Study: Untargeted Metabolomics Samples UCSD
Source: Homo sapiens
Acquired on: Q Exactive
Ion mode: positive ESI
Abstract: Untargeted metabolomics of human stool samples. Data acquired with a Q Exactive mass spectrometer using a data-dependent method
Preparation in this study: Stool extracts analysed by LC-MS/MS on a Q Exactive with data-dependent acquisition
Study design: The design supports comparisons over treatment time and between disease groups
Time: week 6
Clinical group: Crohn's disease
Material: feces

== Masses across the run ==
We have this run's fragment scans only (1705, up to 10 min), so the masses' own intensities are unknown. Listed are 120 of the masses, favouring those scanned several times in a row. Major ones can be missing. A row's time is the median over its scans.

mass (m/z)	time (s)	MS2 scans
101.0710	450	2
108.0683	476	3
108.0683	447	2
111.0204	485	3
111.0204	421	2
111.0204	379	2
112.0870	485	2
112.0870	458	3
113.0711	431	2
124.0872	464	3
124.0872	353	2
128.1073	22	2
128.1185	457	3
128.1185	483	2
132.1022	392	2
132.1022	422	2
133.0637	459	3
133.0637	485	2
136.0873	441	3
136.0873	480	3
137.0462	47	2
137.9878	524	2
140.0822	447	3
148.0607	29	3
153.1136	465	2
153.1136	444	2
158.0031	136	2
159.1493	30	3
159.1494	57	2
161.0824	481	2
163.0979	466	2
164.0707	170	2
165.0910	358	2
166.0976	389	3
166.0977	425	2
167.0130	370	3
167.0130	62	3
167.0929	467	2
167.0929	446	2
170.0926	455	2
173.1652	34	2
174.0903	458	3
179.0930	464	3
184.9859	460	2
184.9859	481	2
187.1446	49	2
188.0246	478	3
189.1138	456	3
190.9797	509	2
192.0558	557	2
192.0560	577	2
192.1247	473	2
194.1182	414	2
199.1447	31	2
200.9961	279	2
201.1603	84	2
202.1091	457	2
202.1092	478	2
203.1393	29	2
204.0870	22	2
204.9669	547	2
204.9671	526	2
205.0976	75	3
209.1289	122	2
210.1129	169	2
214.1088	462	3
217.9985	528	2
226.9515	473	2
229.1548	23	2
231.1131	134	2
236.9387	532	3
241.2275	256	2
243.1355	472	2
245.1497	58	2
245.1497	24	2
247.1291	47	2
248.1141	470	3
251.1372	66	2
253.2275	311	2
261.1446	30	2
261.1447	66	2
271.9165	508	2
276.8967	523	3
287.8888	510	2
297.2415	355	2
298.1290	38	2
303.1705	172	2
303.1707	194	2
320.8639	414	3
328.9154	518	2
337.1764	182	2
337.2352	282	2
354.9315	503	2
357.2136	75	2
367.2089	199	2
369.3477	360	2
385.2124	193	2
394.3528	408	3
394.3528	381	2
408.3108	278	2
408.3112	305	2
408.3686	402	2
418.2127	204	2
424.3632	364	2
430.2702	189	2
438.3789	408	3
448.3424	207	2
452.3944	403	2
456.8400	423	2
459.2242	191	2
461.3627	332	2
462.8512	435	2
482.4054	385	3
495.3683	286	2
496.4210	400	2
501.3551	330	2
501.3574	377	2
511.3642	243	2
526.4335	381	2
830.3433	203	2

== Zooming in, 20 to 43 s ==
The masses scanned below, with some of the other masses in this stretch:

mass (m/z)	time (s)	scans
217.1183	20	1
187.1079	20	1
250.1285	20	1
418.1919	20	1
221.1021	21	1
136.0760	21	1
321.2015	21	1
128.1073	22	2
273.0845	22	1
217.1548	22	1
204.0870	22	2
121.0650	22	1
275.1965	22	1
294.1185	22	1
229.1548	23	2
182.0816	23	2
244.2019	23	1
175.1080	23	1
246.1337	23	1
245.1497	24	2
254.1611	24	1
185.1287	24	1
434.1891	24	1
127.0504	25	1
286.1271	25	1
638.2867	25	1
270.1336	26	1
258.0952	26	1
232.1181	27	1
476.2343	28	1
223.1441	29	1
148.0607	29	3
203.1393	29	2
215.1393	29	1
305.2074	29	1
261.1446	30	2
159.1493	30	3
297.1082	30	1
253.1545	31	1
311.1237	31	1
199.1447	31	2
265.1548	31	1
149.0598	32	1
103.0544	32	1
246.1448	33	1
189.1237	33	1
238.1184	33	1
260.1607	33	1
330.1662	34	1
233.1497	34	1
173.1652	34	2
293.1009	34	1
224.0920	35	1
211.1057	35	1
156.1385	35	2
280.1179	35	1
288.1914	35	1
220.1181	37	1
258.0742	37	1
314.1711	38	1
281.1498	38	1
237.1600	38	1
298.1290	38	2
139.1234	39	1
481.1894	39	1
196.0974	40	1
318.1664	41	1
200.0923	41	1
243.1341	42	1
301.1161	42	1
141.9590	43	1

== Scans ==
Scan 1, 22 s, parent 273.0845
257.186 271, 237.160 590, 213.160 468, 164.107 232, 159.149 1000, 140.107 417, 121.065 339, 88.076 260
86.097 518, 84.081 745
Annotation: Small ions: 164.107 C10H14NO+, 121.065 C8H9O+, 88.076 C4H10NO+, 86.097 C5H12N+, 84.081 C5H10N+. Often a marker: 86.097 (leucine or isoleucine immonium), 84.081 (lysine or pipecolate immonium); isomers are possible.

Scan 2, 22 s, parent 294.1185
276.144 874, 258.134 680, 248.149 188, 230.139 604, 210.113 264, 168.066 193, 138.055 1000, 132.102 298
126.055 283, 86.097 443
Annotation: Tentatively N-Acetylmuramic Acid, CC(=O)NC1C(O)OC(CO)C(O)C1OC(C)C(=O)O (C11H19NO8, [M+H]+).

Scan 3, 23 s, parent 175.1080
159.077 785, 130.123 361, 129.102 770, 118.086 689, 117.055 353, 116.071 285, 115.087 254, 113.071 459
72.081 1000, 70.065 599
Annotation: Likely Gly-Val, CC(C)C(NC(=O)CN)C(=O)O or a close isomer (C7H14N2O3, [M+H]+).
Annotated peaks: 159.077 C6H11N2O3+; 129.102 C6H13N2O+; 118.086 C5H12NO2+; 117.055 C5H9O3+; 116.071 C5H10NO2+; 115.087 C5H11N2O+; 113.071 C5H9N2O+; 72.081 C4H10N+; 70.065 C4H8N+

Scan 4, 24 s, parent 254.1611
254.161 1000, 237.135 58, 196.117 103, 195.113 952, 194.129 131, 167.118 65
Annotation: [M+H]+ of C11H19N5O2; a weak lead is Verpacamide A, NC(N)=NCCCC1NC(=O)C2CCCN2C1=O or something close to it.
Annotated peaks: 254.161 precursor; 237.135 C11H17N4O2+; 195.113 C10H15N2O2+; 194.129 C10H16N3O+; 167.118 C9H15N2O+

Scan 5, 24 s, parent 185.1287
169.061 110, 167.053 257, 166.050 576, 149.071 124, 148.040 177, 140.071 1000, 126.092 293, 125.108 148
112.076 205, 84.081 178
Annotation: Ion C9H17N2O2+, likely [M+H]+ of C9H16N2O2; structure open.
Annotated peaks: 140.071 C7H10NO2+; 126.092 C7H12NO+; 125.108 C7H13N2+; 112.076 C6H10NO+; 84.081 C5H10N+
Candidates for C9H16N2O2 [M+H]+, with the chance of each: 10% CC(=O)NCCCCCNC=C=O (in silico); 5% N-(4-acetamidobutyl)prop-2-enamide, C=CC(=O)NCCCCNC(C)=O (in silico); 85% not listed

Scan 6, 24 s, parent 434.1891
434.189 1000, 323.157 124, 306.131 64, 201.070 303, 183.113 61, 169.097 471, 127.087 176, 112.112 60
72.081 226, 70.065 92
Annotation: Ion C17H32N5O4S2+, likely [M+H]+ of C17H31N5O4S2; structure open.
Annotated peaks: 434.189 precursor; 323.157 C12H27N4O2S2+; 306.131 C12H24N3O2S2+; 183.113 C9H15N2O2+; 169.097 C8H13N2O2+; 127.087 C6H11N2O+; 112.112 C7H14N+; 72.081 C4H10N+; 70.065 C4H8N+

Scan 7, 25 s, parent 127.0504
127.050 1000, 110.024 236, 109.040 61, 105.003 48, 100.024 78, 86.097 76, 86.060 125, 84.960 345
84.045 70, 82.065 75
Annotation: [M+H]+ of C5H6N2O2, probably Thymine, Cc1cnc(O)nc1O.

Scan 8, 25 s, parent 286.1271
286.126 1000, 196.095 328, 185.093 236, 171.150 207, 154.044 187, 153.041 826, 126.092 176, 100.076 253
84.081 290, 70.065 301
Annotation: Ion formula probably C11H21NNaO6+. This ion alone may not settle the call.
Annotated peaks: 286.126 precursor; 196.095 C8H15NNaO3+; 126.092 C7H12NO+; 100.076 C5H10NO+; 84.081 C5H10N+; 70.065 C4H8N+

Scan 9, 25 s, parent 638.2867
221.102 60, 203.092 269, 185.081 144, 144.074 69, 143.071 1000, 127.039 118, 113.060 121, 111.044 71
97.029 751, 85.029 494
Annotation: Ion C24H48NO18+, likely [M+NH4]+ of C24H44O18; structure open. Class: Organooxygen compounds.
Annotated peaks: 221.102 C9H17O6+; 203.092 C9H15O5+; 185.081 C9H13O4+; 143.071 C7H11O3+; 127.039 C6H7O3+; 113.060 C6H9O2+; 111.044 C6H7O2+; 97.029 C5H5O2+; 85.029 C4H5O2+

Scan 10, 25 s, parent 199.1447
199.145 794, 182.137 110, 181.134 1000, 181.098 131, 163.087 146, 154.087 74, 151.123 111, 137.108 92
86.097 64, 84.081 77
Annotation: Ion C10H19N2O2+, likely [M+H]+ of C10H18N2O2; structure open.
Annotated peaks: 199.145 precursor; 181.134 C10H17N2O+; 154.087 C8H12NO2+; 151.123 C9H15N2+; 137.108 C8H13N2+; 86.097 C5H12N+; 84.081 C5H10N+

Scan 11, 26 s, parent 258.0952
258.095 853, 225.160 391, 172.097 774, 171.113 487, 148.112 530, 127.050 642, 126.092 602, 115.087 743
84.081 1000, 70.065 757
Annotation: Ion formula probably C9H17NNaO6+. This ion alone may not settle the call.
Annotated peaks: 258.095 precursor; 172.097 C8H14NO3+; 126.092 C7H12NO+; 84.081 C5H10N+; 70.065 C4H8N+

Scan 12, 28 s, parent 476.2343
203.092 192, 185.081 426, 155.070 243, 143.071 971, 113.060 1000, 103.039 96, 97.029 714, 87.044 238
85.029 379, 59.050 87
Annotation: Ion C18H38NO13+, likely [M+NH4]+ of C18H34O13; structure open.
Annotated peaks: 203.092 C9H15O5+; 185.081 C9H13O4+; 155.070 C8H11O3+; 143.071 C7H11O3+; 113.060 C6H9O2+; 103.039 C4H7O3+; 97.029 C5H5O2+; 87.044 C4H7O2+; 85.029 C4H5O2+; 59.050 C3H7O+

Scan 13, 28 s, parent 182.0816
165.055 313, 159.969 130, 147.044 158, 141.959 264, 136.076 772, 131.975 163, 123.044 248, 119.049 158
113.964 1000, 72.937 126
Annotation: The ion is C9H12NO3+.

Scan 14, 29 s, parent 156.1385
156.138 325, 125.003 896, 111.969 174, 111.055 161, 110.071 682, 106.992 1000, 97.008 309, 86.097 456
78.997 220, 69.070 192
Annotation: The ion is C9H18NO+. A better scan would help confirm this. Much of the strong signal is not assigned to this ion.

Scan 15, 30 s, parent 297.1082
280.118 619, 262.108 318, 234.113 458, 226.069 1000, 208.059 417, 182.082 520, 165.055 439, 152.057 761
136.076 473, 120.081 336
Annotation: Ion C13H17N2O6+, likely [M+H]+ of C13H16N2O6; structure open. A better scan would help confirm this.
Annotated peaks: 182.082 C9H12NO3+; 165.055 C9H9O3+; 136.076 C8H10NO+; 120.081 C8H10N+
Candidates for C13H16N2O6 [M+H]+, with the chance of each: 30% Aspartyltyrosine, NC(CC(=O)O)C(=O)NC(Cc1ccc(O)cc1)C(=O)O; 3% NC(=O)CC(NC(Cc1ccc(O)cc1)C(=O)O)C(=O)O; 67% not listed

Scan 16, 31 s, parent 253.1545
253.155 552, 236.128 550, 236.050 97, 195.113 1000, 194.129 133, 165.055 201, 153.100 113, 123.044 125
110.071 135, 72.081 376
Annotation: Ion C13H21N2O3+, likely [M+H]+ of C13H20N2O3; structure open.
Annotated peaks: 253.155 precursor; 236.128 C13H18NO3+; 195.113 C10H15N2O2+; 165.055 C9H9O3+; 123.044 C7H7O2+; 72.081 C4H10N+
Candidates for C13H20N2O3 [M+H]+, with the chance of each: 44% N-(4-aminobutyl)-3-(3,4-dihydroxyphenyl)propanimidic acid, NCCCCNC(=O)CCc1ccc(O)c(O)c1; 8% NCCCCNC(Cc1ccc(O)cc1)C(=O)O; 48% not listed

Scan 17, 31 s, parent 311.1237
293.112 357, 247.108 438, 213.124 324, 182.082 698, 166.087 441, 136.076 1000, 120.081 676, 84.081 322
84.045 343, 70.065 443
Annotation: Likely alpha-Glutamyl-Tyrosine, NC(CCC(=O)O)C(=O)NC(Cc1ccc(O)cc1)C(=O)O or a close isomer (C14H18N2O6, [M+H]+).
Annotated peaks: 247.108 C13H15N2O3+; 213.124 C10H17N2O3+; 182.082 C9H12NO3+; 166.087 C9H12NO2+; 136.076 C8H10NO+; 120.081 C8H10N+; 84.081 C5H10N+; 84.045 C4H6NO+; 70.065 C4H8N+

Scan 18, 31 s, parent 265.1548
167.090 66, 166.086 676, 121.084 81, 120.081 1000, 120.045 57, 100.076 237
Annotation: [M+H]+ of C14H20N2O3; a weak lead is 2-(5-aminopentanoylamino)-3-phenylpropanoic acid, NCCCCC(=O)NC(Cc1ccccc1)C(=O)O or something close to it.
Annotated peaks: 166.086 C9H12NO2+; 120.081 C8H10N+; 120.045 C7H6NO+; 100.076 C5H10NO+
Candidates for C14H20N2O3 [M+H]+, with the chance of each: 24% 2-(5-aminopentanoylamino)-3-phenylpropanoic acid, NCCCCC(=O)NC(Cc1ccccc1)C(=O)O; 11% 2-(4-aminopentanoylamino)-3-phenylpropanoic acid, CC(N)CCC(=O)NC(Cc1ccccc1)C(=O)O; 4% 2-[(4-amino-2-methylbutanoyl)amino]-3-phenylpropanoic acid, CC(CCN)C(=O)NC(Cc1ccccc1)C(=O)O; 61% not listed

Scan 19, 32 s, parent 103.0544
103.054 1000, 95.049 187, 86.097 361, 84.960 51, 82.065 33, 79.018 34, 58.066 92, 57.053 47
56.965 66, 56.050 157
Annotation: No confident match or formula.

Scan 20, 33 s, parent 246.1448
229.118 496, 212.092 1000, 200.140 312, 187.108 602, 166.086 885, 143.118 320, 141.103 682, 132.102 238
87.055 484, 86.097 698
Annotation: Ion C10H20N3O4+, likely [M+H]+ of C10H19N3O4; structure open.
Annotated peaks: 229.118 C10H17N2O4+; 200.140 C9H18N3O2+; 187.108 C8H15N2O3+; 166.086 C9H12NO2+; 143.118 C7H15N2O+; 141.103 C7H13N2O+; 132.102 C6H14NO2+; 87.055 C3H7N2O+; 86.097 C5H12N+
Candidates for C10H19N3O4 [M+H]+, with the chance of each: 18% Asparaginyl-Isoleucine, CCC(C)C(NC(=O)C(N)CC(N)=O)C(=O)O; 4% Asn-Leu, CC(C)CC(NC(=O)C(N)CC(N)=O)C(=O)O; 78% not listed

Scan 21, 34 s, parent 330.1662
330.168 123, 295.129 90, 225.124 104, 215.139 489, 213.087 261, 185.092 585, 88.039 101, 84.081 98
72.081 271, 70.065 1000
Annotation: [M+H]+ of C14H23N3O6; a weak lead is Asp-Pro-Val, CC(C)C(NC(=O)C1CCCN1C(=O)C(N)CC(=O)O)C(=O)O or something close to it.
Annotated peaks: 330.168 precursor; 295.129 C14H19N2O5+; 225.124 C11H17N2O3+; 215.139 C10H19N2O3+; 213.087 C9H13N2O4+; 185.092 C8H13N2O3+; 88.039 C3H6NO2+; 84.081 C5H10N+; 72.081 C4H10N+; 70.065 C4H8N+

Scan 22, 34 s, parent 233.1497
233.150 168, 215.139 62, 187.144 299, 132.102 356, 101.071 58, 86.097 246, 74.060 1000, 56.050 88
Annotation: Ion C10H21N2O4+, likely [M+H]+ of C10H20N2O4; structure open.
Annotated peaks: 233.150 precursor; 215.139 C10H19N2O3+; 187.144 C9H19N2O2+; 132.102 C6H14NO2+; 101.071 C4H9N2O+; 86.097 C5H12N+; 74.060 C3H8NO+; 56.050 C3H6N+

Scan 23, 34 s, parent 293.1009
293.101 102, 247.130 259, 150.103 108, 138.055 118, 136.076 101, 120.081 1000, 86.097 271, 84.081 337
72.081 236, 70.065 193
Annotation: Small ions: 150.103 C8H12N3+, 138.055 C7H8NO2+, 136.076 C8H10NO+, 120.081 C8H10N+, 86.097 C5H12N+, 84.081 C5H10N+, 72.081 C4H10N+, 70.065 C4H8N+. Often a marker: 120.081 (phenylalanine immonium), 86.097 (leucine or isoleucine immonium), 84.081 (lysine or pipecolate immonium); isomers are possible.

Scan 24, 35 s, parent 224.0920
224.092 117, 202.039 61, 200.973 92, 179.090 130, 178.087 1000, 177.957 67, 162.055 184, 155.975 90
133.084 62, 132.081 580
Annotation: Ion C11H14NO4+, likely [M+H]+ of C11H13NO4; structure open. A better scan would help confirm this.
Annotated peaks: 224.092 precursor; 178.087 C10H12NO2+; 162.055 C9H8NO2+; 132.081 C9H10N+

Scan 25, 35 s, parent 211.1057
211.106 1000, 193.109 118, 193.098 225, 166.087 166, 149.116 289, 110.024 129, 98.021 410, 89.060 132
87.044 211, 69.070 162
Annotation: The ion is C8H16N2NaO3+. A better scan would help confirm this.

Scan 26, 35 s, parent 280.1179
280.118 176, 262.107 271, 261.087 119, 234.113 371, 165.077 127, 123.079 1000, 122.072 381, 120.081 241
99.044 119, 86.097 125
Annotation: Ion formula probably C14H18NO5+.

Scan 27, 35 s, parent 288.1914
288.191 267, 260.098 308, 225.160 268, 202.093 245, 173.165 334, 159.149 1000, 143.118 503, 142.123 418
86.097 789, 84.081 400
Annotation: Ion C13H26N3O4+, likely [M+H]+ of C13H25N3O4; structure open. A better scan would help confirm this.
Annotated peaks: 288.191 precursor; 225.160 C12H21N2O2+; 173.165 C9H21N2O+; 159.149 C8H19N2O+; 143.118 C7H15N2O+; 142.123 C8H16NO+; 86.097 C5H12N+; 84.081 C5H10N+

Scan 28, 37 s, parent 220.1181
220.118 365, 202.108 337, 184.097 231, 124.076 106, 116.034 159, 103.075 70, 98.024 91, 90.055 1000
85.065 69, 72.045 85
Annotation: Level 2: pantothenic acid | C9H17NO5 | [M+H]+ | N(CCC(=O)O)C(=O)C(O)C(C)(C)CO.
Annotated peaks: 220.118 precursor; 202.108 C9H16NO4+; 184.097 C9H14NO3+; 124.076 C7H10NO+; 116.034 C4H6NO3+ from *C(=O)NCCC(=O)O; 103.075 C5H11O2+ from *C(O)C(C)(C)CO; 98.024 C4H4NO2+; 90.055 C3H8NO2+; 85.065 C5H9O+; 72.045 C3H6NO+

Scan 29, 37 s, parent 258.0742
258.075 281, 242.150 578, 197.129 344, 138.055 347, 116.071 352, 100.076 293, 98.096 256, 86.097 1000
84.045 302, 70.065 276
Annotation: Comes out with scan 28, and the two masses fit one molecule, C9H17NO5, as [M+H]+ there and [M+K]+ here. Tentatively pantothenic acid, CC(C)(CO)C(O)C(=O)NCCC(=O)O (C9H17NO5, [M+K]+). This ion alone may not settle the call.
Annotated peaks: 258.075 precursor; 138.055 C7H8NO2+; 116.071 C5H10NO2+; 100.076 C5H10NO+; 98.096 C6H12N+; 86.097 C5H12N+; 84.045 C4H6NO+; 70.065 C4H8N+

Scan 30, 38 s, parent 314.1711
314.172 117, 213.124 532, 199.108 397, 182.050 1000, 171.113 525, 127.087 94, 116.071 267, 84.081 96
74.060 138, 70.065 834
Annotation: The ion is C14H24N3O5+.
Annotated peaks: 314.172 precursor; 213.124 C10H17N2O3+; 199.108 C9H15N2O3+; 171.113 C8H15N2O2+; 127.087 C6H11N2O+; 116.071 C5H10NO2+; 84.081 C5H10N+; 74.060 C3H8NO+; 70.065 C4H8N+

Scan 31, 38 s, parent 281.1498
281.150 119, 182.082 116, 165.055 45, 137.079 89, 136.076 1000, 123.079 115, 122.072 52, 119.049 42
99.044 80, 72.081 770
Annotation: [M+H]+ of C14H20N2O4; a weak lead is Val-Tyr, CC(C)C(N)C(=O)NC(Cc1ccc(O)cc1)C(=O)O or something close to it.
Annotated peaks: 281.150 precursor; 182.082 C9H12NO3+; 165.055 C9H9O3+; 136.076 C8H10NO+; 119.049 C8H7O+; 99.044 C5H7O2+; 72.081 C4H10N+
Candidates for C14H20N2O4 [M+H]+, with the chance of each: 22% Val-Tyr, CC(C)C(N)C(=O)NC(Cc1ccc(O)cc1)C(=O)O; 5% Tyrosyl-Valine, CC(C)C(NC(=O)C(N)Cc1ccc(O)cc1)C(=O)O; 73% not listed

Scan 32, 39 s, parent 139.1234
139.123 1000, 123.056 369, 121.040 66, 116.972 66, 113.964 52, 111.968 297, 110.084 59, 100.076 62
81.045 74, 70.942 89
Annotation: Ion formula probably C8H15N2+. The call may need more than this one scan.

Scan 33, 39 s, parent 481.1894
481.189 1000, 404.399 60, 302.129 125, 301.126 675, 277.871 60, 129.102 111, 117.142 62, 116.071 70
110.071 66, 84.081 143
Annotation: Losses from the precursor: C6H12O6 to 301.126. Small ions: 129.102 C6H13N2O+, 116.071 C5H10NO2+, 110.071 C5H8N3+, 84.081 C5H10N+. Often a marker: 84.081 (lysine or pipecolate immonium); isomers are possible.

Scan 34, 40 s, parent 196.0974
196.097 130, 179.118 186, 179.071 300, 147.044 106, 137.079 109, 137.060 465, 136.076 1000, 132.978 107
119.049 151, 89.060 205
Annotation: Tentatively Tyrosine methyl ester, COC(=O)C(N)Cc1ccc(O)cc1 (C10H13NO3, [M+H]+).
Annotated peaks: 196.097 precursor; 179.071 C10H11O3+; 147.044 C9H7O2+; 137.060 C8H9O2+; 136.076 C8H10NO+; 119.049 C8H7O+; 89.060 C4H9O2+
Candidates for C10H13NO3 [M+H]+, with the chance of each: 52% Tyrosine methyl ester, COC(=O)C(N)Cc1ccc(O)cc1; 3% methyl 2-amino-3-(2-hydroxyphenyl)propanoate, COC(=O)C(N)Cc1ccccc1O; 45% not listed

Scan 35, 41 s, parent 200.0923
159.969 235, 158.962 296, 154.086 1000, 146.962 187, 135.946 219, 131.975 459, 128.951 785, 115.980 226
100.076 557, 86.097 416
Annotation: Ion formula probably C9H14NO4+. A better scan would help confirm this. Much of the strong signal is not assigned to this ion.

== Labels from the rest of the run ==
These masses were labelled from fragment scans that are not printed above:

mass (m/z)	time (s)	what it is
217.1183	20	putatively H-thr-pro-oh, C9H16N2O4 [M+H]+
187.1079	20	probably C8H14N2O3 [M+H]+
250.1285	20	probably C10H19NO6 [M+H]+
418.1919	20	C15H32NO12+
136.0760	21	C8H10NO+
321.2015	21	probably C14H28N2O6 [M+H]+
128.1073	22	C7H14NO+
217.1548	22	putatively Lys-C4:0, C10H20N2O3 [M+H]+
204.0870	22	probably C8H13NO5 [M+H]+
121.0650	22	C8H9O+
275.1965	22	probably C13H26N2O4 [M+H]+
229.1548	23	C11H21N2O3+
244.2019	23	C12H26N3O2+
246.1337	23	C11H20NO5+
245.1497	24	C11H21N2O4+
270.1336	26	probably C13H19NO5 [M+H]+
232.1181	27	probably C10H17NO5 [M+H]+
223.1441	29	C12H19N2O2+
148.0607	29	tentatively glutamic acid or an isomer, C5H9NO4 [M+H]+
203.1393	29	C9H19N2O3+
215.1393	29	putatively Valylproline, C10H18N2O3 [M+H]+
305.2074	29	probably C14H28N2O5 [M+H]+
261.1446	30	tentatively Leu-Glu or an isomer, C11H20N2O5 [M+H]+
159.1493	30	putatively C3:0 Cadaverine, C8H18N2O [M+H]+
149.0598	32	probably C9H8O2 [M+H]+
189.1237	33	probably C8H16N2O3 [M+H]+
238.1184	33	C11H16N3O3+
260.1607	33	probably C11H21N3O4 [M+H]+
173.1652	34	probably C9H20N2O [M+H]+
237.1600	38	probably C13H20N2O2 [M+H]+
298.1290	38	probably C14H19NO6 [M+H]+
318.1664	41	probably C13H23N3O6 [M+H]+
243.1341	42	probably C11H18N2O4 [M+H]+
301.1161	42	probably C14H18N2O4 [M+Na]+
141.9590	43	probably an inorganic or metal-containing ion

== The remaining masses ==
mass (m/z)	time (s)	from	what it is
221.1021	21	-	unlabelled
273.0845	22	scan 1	unlabelled
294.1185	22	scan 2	tentatively N-Acetylmuramic Acid, C11H19NO8 [M+H]+
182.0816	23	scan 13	probably C9H12NO3+
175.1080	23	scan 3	likely Gly-Val or an isomer, C7H14N2O3 [M+H]+
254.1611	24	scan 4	tentatively Verpacamide A or an isomer, C11H19N5O2 [M+H]+
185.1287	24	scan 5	probably C9H16N2O2 [M+H]+
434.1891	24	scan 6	probably C17H31N5O4S2 [M+H]+
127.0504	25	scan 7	likely Thymine, C5H6N2O2 [M+H]+
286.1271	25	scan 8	tentatively C11H21NNaO6+
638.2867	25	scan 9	probably C24H44O18 [M+NH4]+
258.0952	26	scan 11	tentatively C9H17NNaO6+
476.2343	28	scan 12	probably C18H34O13 [M+NH4]+
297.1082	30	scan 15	probably C13H16N2O6 [M+H]+
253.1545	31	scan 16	probably C13H20N2O3 [M+H]+
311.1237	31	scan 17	likely alpha-Glutamyl-Tyrosine or an isomer, C14H18N2O6 [M+H]+
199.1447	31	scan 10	probably C10H18N2O2 [M+H]+
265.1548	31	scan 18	tentatively 2-(5-aminopentanoylamino)-3-phenylpropanoic acid or an isomer, C14H20N2O3 [M+H]+
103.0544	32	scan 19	unlabelled
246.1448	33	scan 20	probably C10H19N3O4 [M+H]+
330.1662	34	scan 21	tentatively Asp-Pro-Val or an isomer, C14H23N3O6 [M+H]+
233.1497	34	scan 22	probably C10H20N2O4 [M+H]+
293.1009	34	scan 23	unlabelled
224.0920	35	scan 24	probably C11H13NO4 [M+H]+
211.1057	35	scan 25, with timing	probably [M+Na]+ of the molecule that gives 189.1237 (C8H16N2O3)
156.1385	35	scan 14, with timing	probably [M+H-NH3]+ of the molecule that gives 173.1652 (C9H20N2O)
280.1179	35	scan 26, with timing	probably [M+H-H2O]+ of the molecule that gives 298.1290 (C14H19NO6)
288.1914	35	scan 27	probably C13H25N3O4 [M+H]+
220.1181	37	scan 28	putatively pantothenic acid, C9H17NO5 [M+H]+
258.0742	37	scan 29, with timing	probably [M+K]+ of the molecule that gives 220.1181 (putatively pantothenic acid)
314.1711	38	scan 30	C14H24N3O5+
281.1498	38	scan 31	tentatively Val-Tyr or an isomer, C14H20N2O4 [M+H]+
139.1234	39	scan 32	tentatively C8H15N2+
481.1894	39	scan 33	unlabelled
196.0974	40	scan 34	tentatively Tyrosine methyl ester, C10H13NO3 [M+H]+
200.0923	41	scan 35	tentatively C9H14NO4+ (the spectrum may be mixed)

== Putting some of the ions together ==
- At 33 s, 2 masses probably come from one molecule, C8H16N2O3: 189.1237 [M+H]+ and 211.1057 [M+Na]+.
- At 34 s, 2 masses probably come from one molecule, C9H20N2O: 173.1652 [M+H]+ and 156.1385 [M+H-NH3]+.
- At 37 s, 2 masses probably come from one molecule, putatively pantothenic acid (C9H17NO5): 220.1181 [M+H]+ and 258.0742 [M+K]+.
- At 38 s, 2 masses probably come from one molecule, C14H19NO6: 298.1290 [M+H]+ and 280.1179 [M+H-H2O]+.